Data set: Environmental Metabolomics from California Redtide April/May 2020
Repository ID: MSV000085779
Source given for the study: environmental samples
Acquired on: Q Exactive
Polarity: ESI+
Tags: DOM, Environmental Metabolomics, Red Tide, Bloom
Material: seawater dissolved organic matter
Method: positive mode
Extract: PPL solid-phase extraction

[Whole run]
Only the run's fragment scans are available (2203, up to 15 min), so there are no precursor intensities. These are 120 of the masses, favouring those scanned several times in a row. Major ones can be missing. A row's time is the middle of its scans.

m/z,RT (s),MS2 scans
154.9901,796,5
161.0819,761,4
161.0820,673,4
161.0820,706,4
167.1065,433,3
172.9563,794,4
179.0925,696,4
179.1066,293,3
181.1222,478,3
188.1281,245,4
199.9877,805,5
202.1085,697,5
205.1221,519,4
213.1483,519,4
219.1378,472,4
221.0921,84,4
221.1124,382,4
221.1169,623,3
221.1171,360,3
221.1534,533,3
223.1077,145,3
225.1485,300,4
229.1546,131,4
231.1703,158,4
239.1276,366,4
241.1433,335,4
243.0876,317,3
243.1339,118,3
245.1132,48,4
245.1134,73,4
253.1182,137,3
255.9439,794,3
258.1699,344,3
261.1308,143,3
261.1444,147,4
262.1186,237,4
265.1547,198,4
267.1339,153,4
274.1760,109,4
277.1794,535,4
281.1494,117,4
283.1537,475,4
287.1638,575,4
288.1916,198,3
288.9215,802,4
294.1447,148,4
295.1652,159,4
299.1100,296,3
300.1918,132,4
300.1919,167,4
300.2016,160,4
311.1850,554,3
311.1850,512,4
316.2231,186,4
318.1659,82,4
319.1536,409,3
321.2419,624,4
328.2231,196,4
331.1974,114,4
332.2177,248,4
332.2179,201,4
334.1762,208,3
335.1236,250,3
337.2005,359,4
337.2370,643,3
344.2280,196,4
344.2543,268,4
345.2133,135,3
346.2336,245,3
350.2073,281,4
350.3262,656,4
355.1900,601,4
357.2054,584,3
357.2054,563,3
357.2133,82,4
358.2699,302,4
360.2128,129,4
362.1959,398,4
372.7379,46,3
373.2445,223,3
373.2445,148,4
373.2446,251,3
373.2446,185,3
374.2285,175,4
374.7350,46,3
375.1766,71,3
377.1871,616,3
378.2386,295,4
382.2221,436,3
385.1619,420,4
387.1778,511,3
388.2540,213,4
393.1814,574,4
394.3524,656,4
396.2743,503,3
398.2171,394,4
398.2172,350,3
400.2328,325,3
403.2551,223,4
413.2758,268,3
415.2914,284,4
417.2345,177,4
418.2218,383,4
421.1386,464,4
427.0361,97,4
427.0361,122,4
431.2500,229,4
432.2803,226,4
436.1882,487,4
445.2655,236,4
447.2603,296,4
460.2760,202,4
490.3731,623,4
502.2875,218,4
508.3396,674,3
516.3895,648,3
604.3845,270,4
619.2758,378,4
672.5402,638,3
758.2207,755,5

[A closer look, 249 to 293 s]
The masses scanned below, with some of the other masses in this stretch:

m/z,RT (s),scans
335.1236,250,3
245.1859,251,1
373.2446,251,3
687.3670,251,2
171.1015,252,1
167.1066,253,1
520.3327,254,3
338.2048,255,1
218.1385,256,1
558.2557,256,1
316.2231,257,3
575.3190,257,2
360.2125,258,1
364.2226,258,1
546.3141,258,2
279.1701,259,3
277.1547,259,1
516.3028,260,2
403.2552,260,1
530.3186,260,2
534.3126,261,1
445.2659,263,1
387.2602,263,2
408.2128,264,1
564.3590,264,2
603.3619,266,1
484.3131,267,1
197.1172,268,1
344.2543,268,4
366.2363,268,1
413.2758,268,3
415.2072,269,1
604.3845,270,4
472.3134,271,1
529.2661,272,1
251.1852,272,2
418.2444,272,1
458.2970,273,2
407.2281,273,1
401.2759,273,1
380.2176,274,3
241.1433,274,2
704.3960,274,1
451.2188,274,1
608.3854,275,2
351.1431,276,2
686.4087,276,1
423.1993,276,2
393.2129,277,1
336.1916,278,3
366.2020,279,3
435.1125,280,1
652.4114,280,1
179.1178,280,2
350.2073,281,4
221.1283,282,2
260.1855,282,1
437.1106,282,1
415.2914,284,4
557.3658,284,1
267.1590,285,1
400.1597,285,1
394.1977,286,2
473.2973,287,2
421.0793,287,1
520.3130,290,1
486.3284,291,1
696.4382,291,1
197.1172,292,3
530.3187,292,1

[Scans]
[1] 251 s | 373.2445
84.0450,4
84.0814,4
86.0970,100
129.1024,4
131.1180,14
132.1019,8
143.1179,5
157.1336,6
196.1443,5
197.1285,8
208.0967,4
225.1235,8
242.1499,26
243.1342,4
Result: [M+H]+ of C17H32N4O5; a weak lead is Gln-Leu-Ile, CCC(C)C(NC(=O)C(CC(C)C)NC(=O)C(N)CCC(N)=O)C(=O)O or something close to it. Likely class: Carboxylic acids and derivatives.
Peaks: m/z 242.1499 C11H20N3O3+; m/z 225.1235 C11H17N2O3+; m/z 197.1285 C10H17N2O2+; m/z 196.1443 C10H18N3O+; m/z 157.1336 C8H17N2O+; m/z 143.1179 C7H15N2O+; m/z 132.1019 C6H14NO2+; m/z 131.1180 C6H15N2O+; m/z 129.1024 C6H13N2O+; m/z 86.0970 C5H12N+; m/z 84.0814 C5H10N+

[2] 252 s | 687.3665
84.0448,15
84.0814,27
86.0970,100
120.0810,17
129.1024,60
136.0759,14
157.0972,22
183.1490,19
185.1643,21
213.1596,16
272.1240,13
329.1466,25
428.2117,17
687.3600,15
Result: Low-mass fragments fit 157.0972 C7H13N2O2+, 136.0759 C8H10NO+, 129.1024 C6H13N2O+, 120.0810 C8H10N+, 86.0970 C5H12N+, 84.0814 C5H10N+, 84.0448 C4H6NO+. Often a marker: 120.0810 (phenylalanine immonium), 86.0970 (leucine or isoleucine immonium), 84.0814 (lysine or pipecolate immonium); isomers are possible.

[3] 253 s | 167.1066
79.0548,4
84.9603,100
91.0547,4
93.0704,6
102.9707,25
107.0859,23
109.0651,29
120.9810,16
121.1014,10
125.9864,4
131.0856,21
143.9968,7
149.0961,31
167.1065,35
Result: Ion formula C10H15O2+; adduct and structure open. Some main peaks are unassigned, so the spectrum may be mixed.

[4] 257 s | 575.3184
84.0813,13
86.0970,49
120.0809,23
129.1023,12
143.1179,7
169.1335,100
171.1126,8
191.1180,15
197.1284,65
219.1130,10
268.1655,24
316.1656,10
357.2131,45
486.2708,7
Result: Tentative composition C28H43N6O7+.
Peaks: m/z 486.2708 C25H36N5O5+ (C3H7NO2 lost); m/z 357.2131 C16H29N4O5+; m/z 316.1656 C17H22N3O3+; m/z 268.1655 C13H22N3O3+; m/z 219.1130 C12H15N2O2+; m/z 197.1284 C10H17N2O2+; m/z 191.1180 C11H15N2O+; m/z 171.1126 C8H15N2O2+; m/z 169.1335 C9H17N2O+; m/z 143.1179 C7H15N2O+; m/z 129.1023 C6H13N2O+; m/z 120.0809 C8H10N+; m/z 86.0970 C5H12N+; m/z 84.0813 C5H10N+

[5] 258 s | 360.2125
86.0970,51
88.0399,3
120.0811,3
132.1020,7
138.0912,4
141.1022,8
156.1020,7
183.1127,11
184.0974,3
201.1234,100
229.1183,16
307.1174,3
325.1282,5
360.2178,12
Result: C16H30N3O6+; most likely C16H29N3O6 as [M+H]+. No structure assigned. Likely class: Polypeptides.
Peaks: m/z 229.1183 C10H17N2O4+; m/z 201.1234 C9H17N2O3+; m/z 183.1127 C9H15N2O2+; m/z 156.1020 C8H14NO2+; m/z 141.1022 C7H13N2O+; m/z 132.1020 C6H14NO2+; m/z 86.0970 C5H12N+
Ranked candidates for C16H29N3O6 [M+H]+: Asp-Ile-Ile, CCC(C)C(NC(=O)C(NC(=O)C(N)CC(=O)O)C(C)CC)C(=O)O, p=0.11; Asp-Leu-Ile, CCC(C)C(NC(=O)C(CC(C)C)NC(=O)C(N)CC(=O)O)C(=O)O, p=0.08; Asp-Leu-Leu, CC(C)CC(NC(=O)C(CC(C)C)NC(=O)C(N)CC(=O)O)C(=O)O, p=0.07; Asp-Ile-Leu, CCC(C)C(NC(=O)C(N)CC(=O)O)C(=O)NC(CC(C)C)C(=O)O, p=0.07; none of these, p=0.67

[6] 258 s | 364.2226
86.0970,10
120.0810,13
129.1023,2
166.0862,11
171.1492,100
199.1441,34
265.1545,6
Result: Likely Val-Val-Phe, CC(C)C(N)C(=O)NC(C(=O)NC(Cc1ccccc1)C(=O)O)C(C)C or a close isomer (C19H29N3O4, [M+H]+). Likely class: Polypeptides.
Peaks: m/z 265.1545 C14H21N2O3+ (C5H9NO lost); m/z 199.1441 C10H19N2O2+; m/z 171.1492 C9H19N2O+; m/z 166.0862 C9H12NO2+; m/z 120.0810 C8H10N+; m/z 86.0970 C5H12N+

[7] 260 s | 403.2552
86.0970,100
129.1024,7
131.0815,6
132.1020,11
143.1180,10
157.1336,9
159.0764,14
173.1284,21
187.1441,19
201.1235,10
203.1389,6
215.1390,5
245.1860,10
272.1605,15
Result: Tentative composition C18H35N4O6+.
Peaks: m/z 272.1605 C12H22N3O4+; m/z 245.1860 C12H25N2O3+; m/z 215.1390 C10H19N2O3+; m/z 203.1389 C9H19N2O3+; m/z 201.1235 C9H17N2O3+; m/z 187.1441 C9H19N2O2+; m/z 173.1284 C8H17N2O2+; m/z 159.0764 C6H11N2O3+; m/z 157.1336 C8H17N2O+; m/z 143.1180 C7H15N2O+; m/z 132.1020 C6H14NO2+; m/z 131.0815 C5H11N2O2+; m/z 129.1024 C6H13N2O+; m/z 86.0970 C5H12N+

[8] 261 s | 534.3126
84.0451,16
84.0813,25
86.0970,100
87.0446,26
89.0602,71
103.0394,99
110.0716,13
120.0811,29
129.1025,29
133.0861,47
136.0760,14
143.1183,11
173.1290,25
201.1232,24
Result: Tentative composition C22H48NO13+.
Peaks: m/z 133.0861 C6H13O3+; m/z 103.0394 C4H7O3+; m/z 89.0602 C4H9O2+; m/z 87.0446 C4H7O2+

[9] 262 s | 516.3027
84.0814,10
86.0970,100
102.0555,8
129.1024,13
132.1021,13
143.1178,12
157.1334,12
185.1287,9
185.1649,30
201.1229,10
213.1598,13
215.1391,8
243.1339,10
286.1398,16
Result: C23H42N5O8+; most likely C23H41N5O8 as [M+H]+. No structure assigned.
Peaks: m/z 286.1398 C12H20N3O5+; m/z 243.1339 C11H19N2O4+; m/z 215.1391 C10H19N2O3+; m/z 213.1598 C11H21N2O2+; m/z 201.1229 C9H17N2O3+; m/z 185.1649 C10H21N2O+; m/z 185.1287 C9H17N2O2+; m/z 157.1334 C8H17N2O+; m/z 143.1178 C7H15N2O+; m/z 132.1021 C6H14NO2+; m/z 129.1024 C6H13N2O+; m/z 102.0555 C4H8NO2+; m/z 86.0970 C5H12N+; m/z 84.0814 C5H10N+

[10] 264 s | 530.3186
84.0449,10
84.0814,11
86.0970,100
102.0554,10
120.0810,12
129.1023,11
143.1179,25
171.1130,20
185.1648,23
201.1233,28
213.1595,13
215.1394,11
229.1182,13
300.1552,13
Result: C24H44N5O8+; most likely C24H43N5O8 as [M+H]+. No structure assigned.
Peaks: m/z 300.1552 C13H22N3O5+; m/z 229.1182 C10H17N2O4+; m/z 215.1394 C10H19N2O3+; m/z 213.1595 C11H21N2O2+; m/z 201.1233 C9H17N2O3+; m/z 185.1648 C10H21N2O+; m/z 171.1130 C8H15N2O2+; m/z 143.1179 C7H15N2O+; m/z 129.1023 C6H13N2O+; m/z 120.0810 C8H10N+; m/z 102.0554 C4H8NO2+; m/z 86.0970 C5H12N+; m/z 84.0814 C5H10N+; m/z 84.0449 C4H6NO+

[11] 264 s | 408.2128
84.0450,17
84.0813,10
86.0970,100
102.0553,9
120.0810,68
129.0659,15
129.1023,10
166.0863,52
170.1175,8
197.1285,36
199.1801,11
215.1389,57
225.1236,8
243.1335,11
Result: [M+H]+ of C20H29N3O6; a weak lead is Glu-Ile-Phe, CCC(C)C(NC(=O)C(N)CCC(=O)O)C(=O)NC(Cc1ccccc1)C(=O)O or something close to it. Likely class: Polypeptides.
Peaks: m/z 243.1335 C11H19N2O4+; m/z 225.1236 C11H17N2O3+; m/z 215.1389 C10H19N2O3+; m/z 199.1801 C11H23N2O+; m/z 197.1285 C10H17N2O2+; m/z 170.1175 C9H16NO2+; m/z 166.0863 C9H12NO2+; m/z 129.1023 C6H13N2O+; m/z 129.0659 C5H9N2O2+; m/z 120.0810 C8H10N+; m/z 102.0553 C4H8NO2+; m/z 86.0970 C5H12N+; m/z 84.0813 C5H10N+; m/z 84.0450 C4H6NO+

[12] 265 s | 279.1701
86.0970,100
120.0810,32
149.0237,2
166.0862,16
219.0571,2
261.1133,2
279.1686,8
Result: [M+H]+ of C15H22N2O3; a weak lead is H-Leu-Phe-OH, CC(C)CC(N)C(=O)NC(Cc1ccccc1)C(=O)O or something close to it. Likely class: Carboxylic acids and derivatives.
Peaks: m/z 279.1686 precursor; m/z 166.0862 C9H12NO2+; m/z 120.0810 C8H10N+; m/z 86.0970 C5H12N+

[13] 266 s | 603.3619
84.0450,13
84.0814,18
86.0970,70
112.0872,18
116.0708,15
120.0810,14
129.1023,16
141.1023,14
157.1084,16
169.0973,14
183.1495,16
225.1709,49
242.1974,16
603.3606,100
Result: Low-mass fragments fit 169.0973 C8H13N2O2+, 157.1084 C6H13N4O+, 141.1023 C7H13N2O+, 129.1023 C6H13N2O+, 120.0810 C8H10N+, 116.0708 C5H10NO2+, 112.0872 C5H10N3+, 86.0970 C5H12N+, 84.0814 C5H10N+, 84.0450 C4H6NO+. Often a marker: 120.0810 (phenylalanine immonium), 86.0970 (leucine or isoleucine immonium), 84.0814 (lysine or pipecolate immonium); isomers are possible.

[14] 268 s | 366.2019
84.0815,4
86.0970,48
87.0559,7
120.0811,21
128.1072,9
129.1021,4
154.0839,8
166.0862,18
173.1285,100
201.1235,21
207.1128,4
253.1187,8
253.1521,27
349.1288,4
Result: [M+H]+ of C18H27N3O5; a weak lead is Ser-Leu-Phe, CC(C)CC(NC(=O)C(N)CO)C(=O)NC(Cc1ccccc1)C(=O)O or something close to it. Likely class: Polypeptides.
Peaks: m/z 253.1187 C12H17N2O4+; m/z 207.1128 C11H15N2O2+; m/z 201.1235 C9H17N2O3+; m/z 173.1285 C8H17N2O2+; m/z 166.0862 C9H12NO2+; m/z 128.1072 C7H14NO+; m/z 120.0811 C8H10N+; m/z 87.0559 C3H7N2O+; m/z 86.0970 C5H12N+
Ranked candidates for C18H27N3O5 [M+H]+: Ser-Leu-Phe, CC(C)CC(NC(=O)C(N)CO)C(=O)NC(Cc1ccccc1)C(=O)O, p=0.26; Ser-Ile-Phe, CCC(C)C(NC(=O)C(N)CO)C(=O)NC(Cc1ccccc1)C(=O)O, p=0.07; none of these, p=0.67

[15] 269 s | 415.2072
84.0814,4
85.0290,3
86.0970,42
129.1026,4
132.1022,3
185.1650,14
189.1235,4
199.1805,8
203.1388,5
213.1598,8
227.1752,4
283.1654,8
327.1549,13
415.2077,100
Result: Neutral losses: C5H8O4 to 283.1654. Formula candidates: C19H31N2O8+, score 0.63. Under C19H31N2O8+: fragment formulas: 327.1549 C15H23N2O6+, 283.1654 C14H23N2O4+, 227.1752 C12H23N2O2+, 213.1598 C11H21N2O2+, 203.1388 C9H19N2O3+, 199.1805 C11H23N2O+, 189.1235 C8H17N2O3+, 185.1650 C10H21N2O+, 132.1022 C6H14NO2+, 129.1026 C6H13N2O+, 86.0970 C5H12N+, 85.0290 C4H5O2+, 84.0814 C5H10N+.

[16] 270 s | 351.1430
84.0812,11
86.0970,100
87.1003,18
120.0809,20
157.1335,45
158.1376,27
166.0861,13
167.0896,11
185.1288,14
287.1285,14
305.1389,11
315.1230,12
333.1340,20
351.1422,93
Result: Neutral losses: H2O to 333.1340, 2 H2O to 315.1230, CH2O2 to 305.1389, CH2O2 + H2O to 287.1285. Low-mass fragments fit 157.1335 C8H17N2O+, 120.0809 C8H10N+, 86.0970 C5H12N+, 84.0812 C5H10N+. Often a marker: 120.0809 (phenylalanine immonium), 86.0970 (leucine or isoleucine immonium); isomers are possible.

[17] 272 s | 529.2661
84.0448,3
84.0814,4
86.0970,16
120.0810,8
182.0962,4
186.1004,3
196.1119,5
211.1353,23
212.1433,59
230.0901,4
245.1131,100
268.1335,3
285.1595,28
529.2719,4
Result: Low-mass fragments fit 120.0810 C8H10N+, 86.0970 C5H12N+. Often a marker: 86.0970 (leucine or isoleucine immonium); isomers are possible.

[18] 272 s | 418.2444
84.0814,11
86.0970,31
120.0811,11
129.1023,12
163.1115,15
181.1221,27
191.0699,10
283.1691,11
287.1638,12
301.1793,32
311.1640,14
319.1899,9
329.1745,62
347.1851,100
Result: Tentative composition C20H36NO8+.
Peaks: m/z 347.1851 C20H27O5+; m/z 329.1745 C20H25O4+; m/z 319.1899 C19H27O4+; m/z 301.1793 C19H25O3+; m/z 287.1638 C18H23O3+; m/z 283.1691 C19H23O2+; m/z 191.0699 C11H11O3+; m/z 181.1221 C11H17O2+; m/z 163.1115 C11H15O+

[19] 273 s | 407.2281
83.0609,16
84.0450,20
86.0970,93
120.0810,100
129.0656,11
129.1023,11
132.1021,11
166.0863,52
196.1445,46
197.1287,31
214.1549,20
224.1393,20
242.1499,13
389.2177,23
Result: [M+H]+ of C20H30N4O5; a weak lead is Gln-Leu-Phe, CC(C)CC(NC(=O)C(N)CCC(N)=O)C(=O)NC(Cc1ccccc1)C(=O)O or something close to it. Likely class: Polypeptides.
Peaks: m/z 389.2177 C20H29N4O4+ (H2O lost); m/z 242.1499 C11H20N3O3+; m/z 224.1393 C11H18N3O2+; m/z 214.1549 C10H20N3O2+; m/z 197.1287 C10H17N2O2+; m/z 196.1445 C10H18N3O+; m/z 166.0863 C9H12NO2+; m/z 132.1021 C6H14NO2+; m/z 129.1023 C6H13N2O+; m/z 129.0656 C5H9N2O2+; m/z 120.0810 C8H10N+; m/z 86.0970 C5H12N+; m/z 84.0450 C4H6NO+; m/z 83.0609 C4H7N2+
Ranked candidates for C20H30N4O5 [M+H]+: Gln-Leu-Phe, CC(C)CC(NC(=O)C(N)CCC(N)=O)C(=O)NC(Cc1ccccc1)C(=O)O, p=0.43; Gln-Ile-Phe, CCC(C)C(NC(=O)C(N)CCC(N)=O)C(=O)NC(Cc1ccccc1)C(=O)O, p=0.12; none of these, p=0.45

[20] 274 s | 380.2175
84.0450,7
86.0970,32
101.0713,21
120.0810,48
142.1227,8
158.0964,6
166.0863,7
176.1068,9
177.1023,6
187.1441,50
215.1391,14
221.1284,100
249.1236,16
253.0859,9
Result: C19H30N3O5+; most likely C19H29N3O5 as [M+H]+. No structure assigned. Likely class: Polypeptides.
Peaks: m/z 249.1236 C13H17N2O3+; m/z 221.1284 C12H17N2O2+; m/z 215.1391 C10H19N2O3+; m/z 187.1441 C9H19N2O2+; m/z 177.1023 C10H13N2O+; m/z 176.1068 C11H14NO+; m/z 166.0863 C9H12NO2+; m/z 158.0964 C11H12N+; m/z 142.1227 C8H16NO+; m/z 120.0810 C8H10N+; m/z 101.0713 C4H9N2O+; m/z 86.0970 C5H12N+; m/z 84.0450 C4H6NO+
Ranked candidates for C19H29N3O5 [M+H]+: Thr-Phe-Ile, CCC(C)C(NC(=O)C(Cc1ccccc1)NC(=O)C(N)C(C)O)C(=O)O, p=0.16; Thr-Phe-Leu, CC(C)CC(NC(=O)C(Cc1ccccc1)NC(=O)C(N)C(C)O)C(=O)O, p=0.05; none of these, p=0.79

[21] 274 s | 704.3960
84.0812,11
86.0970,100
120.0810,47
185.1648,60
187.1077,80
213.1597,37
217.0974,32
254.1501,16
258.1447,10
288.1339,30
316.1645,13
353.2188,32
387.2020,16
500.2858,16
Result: Low-mass fragments fit 120.0810 C8H10N+, 86.0970 C5H12N+, 84.0812 C5H10N+. Often a marker: 120.0810 (phenylalanine immonium), 86.0970 (leucine or isoleucine immonium); isomers are possible.

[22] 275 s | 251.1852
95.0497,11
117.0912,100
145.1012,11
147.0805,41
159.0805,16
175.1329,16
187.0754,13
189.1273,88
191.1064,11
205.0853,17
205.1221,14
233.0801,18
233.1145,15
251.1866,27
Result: C12H27O5+; most likely C12H26O5 as [M+H]+. No structure assigned. Some main peaks are unassigned, so the spectrum may be mixed.

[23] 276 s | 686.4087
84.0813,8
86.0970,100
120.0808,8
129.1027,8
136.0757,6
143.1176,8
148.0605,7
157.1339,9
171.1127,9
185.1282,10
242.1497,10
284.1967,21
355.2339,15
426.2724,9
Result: C31H56N7O10+; most likely C31H55N7O10 as [M+H]+. No structure assigned.
Peaks: m/z 426.2724 C20H36N5O5+; m/z 284.1967 C14H26N3O3+; m/z 242.1497 C11H20N3O3+; m/z 185.1282 C9H17N2O2+; m/z 171.1127 C8H15N2O2+; m/z 157.1339 C8H17N2O+; m/z 148.0605 C5H10NO4+; m/z 143.1176 C7H15N2O+; m/z 136.0757 C8H10NO+; m/z 129.1027 C6H13N2O+; m/z 120.0808 C8H10N+; m/z 86.0970 C5H12N+; m/z 84.0813 C5H10N+

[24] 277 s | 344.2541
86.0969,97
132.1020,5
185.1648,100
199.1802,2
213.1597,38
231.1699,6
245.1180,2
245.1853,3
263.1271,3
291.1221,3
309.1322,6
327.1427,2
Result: [M+H]+ of C17H33N3O4; a weak lead is Val-Leu-Ile, CCC(C)C(NC(=O)C(CC(C)C)NC(=O)C(N)C(C)C)C(=O)O or something close to it. Likely class: Polypeptides.
Peaks: m/z 231.1699 C11H23N2O3+; m/z 213.1597 C11H21N2O2+; m/z 185.1648 C10H21N2O+; m/z 132.1020 C6H14NO2+; m/z 86.0969 C5H12N+

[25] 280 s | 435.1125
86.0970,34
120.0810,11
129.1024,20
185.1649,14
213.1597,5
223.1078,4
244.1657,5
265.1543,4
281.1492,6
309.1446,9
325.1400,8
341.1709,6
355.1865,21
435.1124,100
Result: Low-mass fragments fit 129.1024 C6H13N2O+, 120.0810 C8H10N+, 86.0970 C5H12N+. Often a marker: 120.0810 (phenylalanine immonium), 86.0970 (leucine or isoleucine immonium); isomers are possible.

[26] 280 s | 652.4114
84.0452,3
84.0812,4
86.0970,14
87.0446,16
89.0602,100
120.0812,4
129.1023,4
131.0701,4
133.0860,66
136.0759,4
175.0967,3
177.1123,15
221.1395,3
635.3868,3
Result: Tentative composition C28H62NO15+. Likely class: Organooxygen compounds.
Peaks: m/z 177.1123 C8H17O4+; m/z 133.0860 C6H13O3+; m/z 89.0602 C4H9O2+; m/z 87.0446 C4H7O2+

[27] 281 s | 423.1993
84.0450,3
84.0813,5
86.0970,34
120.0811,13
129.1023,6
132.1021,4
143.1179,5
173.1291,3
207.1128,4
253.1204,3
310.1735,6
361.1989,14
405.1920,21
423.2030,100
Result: Low-mass fragments fit 173.1291 C8H17N2O2+, 143.1179 C7H15N2O+, 132.1021 C6H14NO2+, 129.1023 C6H13N2O+, 120.0811 C8H10N+, 86.0970 C5H12N+, 84.0813 C5H10N+, 84.0450 C4H6NO+. Often a marker: 120.0811 (phenylalanine immonium), 86.0970 (leucine or isoleucine immonium), 84.0813 (lysine or pipecolate immonium); isomers are possible.

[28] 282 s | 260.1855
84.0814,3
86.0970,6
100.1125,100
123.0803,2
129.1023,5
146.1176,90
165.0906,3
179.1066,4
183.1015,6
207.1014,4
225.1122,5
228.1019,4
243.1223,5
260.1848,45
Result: Tentative composition C13H26NO4+. Likely class: Carboxylic acids and derivatives.
Peaks: m/z 260.1848 precursor; m/z 183.1015 C10H15O3+; m/z 146.1176 C7H16NO2+; m/z 100.1125 C6H14N+; m/z 86.0970 C5H12N+

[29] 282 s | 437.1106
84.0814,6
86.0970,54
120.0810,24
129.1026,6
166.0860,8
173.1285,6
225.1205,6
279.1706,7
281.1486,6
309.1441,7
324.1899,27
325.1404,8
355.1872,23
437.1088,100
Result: Low-mass fragments fit 173.1285 C8H17N2O2+, 129.1026 C6H13N2O+, 120.0810 C8H10N+, 86.0970 C5H12N+, 84.0814 C5H10N+. Often a marker: 120.0810 (phenylalanine immonium), 86.0970 (leucine or isoleucine immonium); isomers are possible.

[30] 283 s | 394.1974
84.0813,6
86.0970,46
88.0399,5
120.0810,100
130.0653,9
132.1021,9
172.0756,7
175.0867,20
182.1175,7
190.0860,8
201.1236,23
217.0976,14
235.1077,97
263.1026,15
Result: C19H28N3O6+; most likely C19H27N3O6 as [M+H]+. No structure assigned. Likely class: Polypeptides.
Peaks: m/z 263.1026 C13H15N2O4+; m/z 235.1077 C12H15N2O3+; m/z 217.0976 C12H13N2O2+; m/z 201.1236 C9H17N2O3+; m/z 190.0860 C11H12NO2+; m/z 182.1175 C10H16NO2+; m/z 175.0867 C10H11N2O+; m/z 172.0756 C11H10NO+; m/z 132.1021 C6H14NO2+; m/z 130.0653 C9H8N+; m/z 120.0810 C8H10N+; m/z 88.0399 C3H6NO2+; m/z 86.0970 C5H12N+; m/z 84.0813 C5H10N+

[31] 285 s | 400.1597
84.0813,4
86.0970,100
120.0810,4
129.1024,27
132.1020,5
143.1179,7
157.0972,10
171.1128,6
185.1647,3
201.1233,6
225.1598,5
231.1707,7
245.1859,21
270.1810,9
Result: Low-mass fragments fit 171.1128 C8H15N2O2+, 157.0972 C7H13N2O2+, 143.1179 C7H15N2O+, 129.1024 C6H13N2O+, 86.0970 C5H12N+. Often a marker: 86.0970 (leucine or isoleucine immonium); isomers are possible.

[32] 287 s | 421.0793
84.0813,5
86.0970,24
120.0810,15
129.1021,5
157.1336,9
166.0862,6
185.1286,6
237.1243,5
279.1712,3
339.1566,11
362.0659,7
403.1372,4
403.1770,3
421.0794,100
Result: Low-mass fragments fit 157.1336 C8H17N2O+, 129.1021 C6H13N2O+, 120.0810 C8H10N+, 86.0970 C5H12N+, 84.0813 C5H10N+. Often a marker: 120.0810 (phenylalanine immonium), 86.0970 (leucine or isoleucine immonium), 84.0813 (lysine or pipecolate immonium); isomers are possible.

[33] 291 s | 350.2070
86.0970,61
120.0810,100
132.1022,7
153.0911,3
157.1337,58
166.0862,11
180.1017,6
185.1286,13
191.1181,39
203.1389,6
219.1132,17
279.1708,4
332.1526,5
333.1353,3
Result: C18H28N3O4+; most likely C18H27N3O4 as [M+H]+. No structure assigned.
Peaks: m/z 219.1132 C12H15N2O2+; m/z 203.1389 C9H19N2O3+; m/z 191.1181 C11H15N2O+; m/z 185.1286 C9H17N2O2+; m/z 180.1017 C10H14NO2+; m/z 166.0862 C9H12NO2+; m/z 157.1337 C8H17N2O+; m/z 132.1022 C6H14NO2+; m/z 120.0810 C8H10N+; m/z 86.0970 C5H12N+
Ranked candidates for C18H27N3O4 [M+H]+: Ala-Phe-Leu, CC(C)CC(NC(=O)C(Cc1ccccc1)NC(=O)C(C)N)C(=O)O, p=0.16; Ala-Phe-Ile, CCC(C)C(NC(=O)C(Cc1ccccc1)NC(=O)C(C)N)C(=O)O, p=0.12; none of these, p=0.72

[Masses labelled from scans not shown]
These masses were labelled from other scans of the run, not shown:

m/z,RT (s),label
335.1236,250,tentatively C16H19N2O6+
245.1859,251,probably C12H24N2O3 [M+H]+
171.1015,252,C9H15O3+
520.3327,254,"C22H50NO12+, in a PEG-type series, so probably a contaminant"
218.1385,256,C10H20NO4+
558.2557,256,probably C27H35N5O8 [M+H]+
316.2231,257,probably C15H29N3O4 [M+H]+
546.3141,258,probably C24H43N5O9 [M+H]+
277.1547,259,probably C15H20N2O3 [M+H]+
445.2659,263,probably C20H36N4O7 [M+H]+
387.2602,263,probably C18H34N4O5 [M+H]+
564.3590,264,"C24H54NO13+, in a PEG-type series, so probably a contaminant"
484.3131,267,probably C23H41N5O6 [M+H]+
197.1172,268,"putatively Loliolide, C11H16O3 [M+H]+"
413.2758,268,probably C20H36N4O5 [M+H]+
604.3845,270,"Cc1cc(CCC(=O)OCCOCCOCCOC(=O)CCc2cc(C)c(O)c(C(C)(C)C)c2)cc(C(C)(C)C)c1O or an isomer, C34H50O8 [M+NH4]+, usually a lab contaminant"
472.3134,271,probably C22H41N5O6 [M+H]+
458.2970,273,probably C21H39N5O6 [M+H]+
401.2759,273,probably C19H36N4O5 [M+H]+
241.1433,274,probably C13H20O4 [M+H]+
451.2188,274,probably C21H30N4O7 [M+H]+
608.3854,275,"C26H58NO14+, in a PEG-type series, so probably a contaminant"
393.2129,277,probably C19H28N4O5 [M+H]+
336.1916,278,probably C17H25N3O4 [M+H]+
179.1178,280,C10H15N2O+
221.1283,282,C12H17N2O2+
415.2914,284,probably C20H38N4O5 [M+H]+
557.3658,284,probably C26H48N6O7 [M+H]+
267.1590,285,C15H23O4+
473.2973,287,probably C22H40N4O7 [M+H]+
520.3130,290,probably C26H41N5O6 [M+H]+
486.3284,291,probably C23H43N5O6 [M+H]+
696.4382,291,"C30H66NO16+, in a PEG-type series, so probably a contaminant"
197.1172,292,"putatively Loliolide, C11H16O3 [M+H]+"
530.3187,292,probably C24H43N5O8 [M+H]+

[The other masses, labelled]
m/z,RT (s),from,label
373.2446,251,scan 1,"tentatively Gln-Leu-Ile or an isomer, C17H32N4O5 [M+H]+"
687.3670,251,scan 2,no label
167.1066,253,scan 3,probably C10H15O2+ (the spectrum may be mixed)
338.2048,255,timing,probably [M+Na]+ of the molecule that gives 316.2231 (C15H29N3O4)
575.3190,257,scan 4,tentatively C28H43N6O7+
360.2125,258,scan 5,probably C16H29N3O6 [M+H]+
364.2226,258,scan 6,"likely Val-Val-Phe or an isomer, C19H29N3O4 [M+H]+"
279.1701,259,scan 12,"tentatively H-Leu-Phe-OH or an isomer, C15H22N2O3 [M+H]+"
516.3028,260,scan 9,probably C23H41N5O8 [M+H]+
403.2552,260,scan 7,tentatively C18H35N4O6+
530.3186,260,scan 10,probably C24H43N5O8 [M+H]+
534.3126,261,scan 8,tentatively C22H48NO13+
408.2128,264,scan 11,"tentatively Glu-Ile-Phe or an isomer, C20H29N3O6 [M+H]+"
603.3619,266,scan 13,no label
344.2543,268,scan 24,"tentatively Val-Leu-Ile or an isomer, C17H33N3O4 [M+H]+"
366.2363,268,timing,probably [M+Na]+ of the molecule that gives 344.2543 (tentatively Val-Leu-Ile or an isomer)
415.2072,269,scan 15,no label
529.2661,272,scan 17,no label
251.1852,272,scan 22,probably C12H26O5 [M+H]+ (the spectrum may be mixed)
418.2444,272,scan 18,tentatively C20H36NO8+
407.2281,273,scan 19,"tentatively Gln-Leu-Phe or an isomer, C20H30N4O5 [M+H]+"
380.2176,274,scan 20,probably C19H29N3O5 [M+H]+
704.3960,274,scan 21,no label
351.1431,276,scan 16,no label
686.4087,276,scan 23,probably C31H55N7O10 [M+H]+
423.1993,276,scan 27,no label
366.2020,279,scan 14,"tentatively Ser-Leu-Phe or an isomer, C18H27N3O5 [M+H]+"
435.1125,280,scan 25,no label
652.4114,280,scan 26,"tentatively C28H62NO15+, in a PEG-type series, so probably a contaminant"
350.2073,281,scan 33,probably C18H27N3O4 [M+H]+
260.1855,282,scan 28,tentatively C13H26NO4+
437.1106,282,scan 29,no label
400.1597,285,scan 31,no label
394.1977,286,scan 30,probably C19H27N3O6 [M+H]+
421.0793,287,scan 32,no label

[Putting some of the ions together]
- At 257 s, 2 masses probably come from one molecule, C15H29N3O4: 316.2231 [M+H]+ and 338.2048 [M+Na]+.
- At 268 s, 2 masses probably come from one molecule, tentatively Val-Leu-Ile or an isomer (C17H33N3O4): 344.2543 [M+H]+ and 366.2363 [M+Na]+.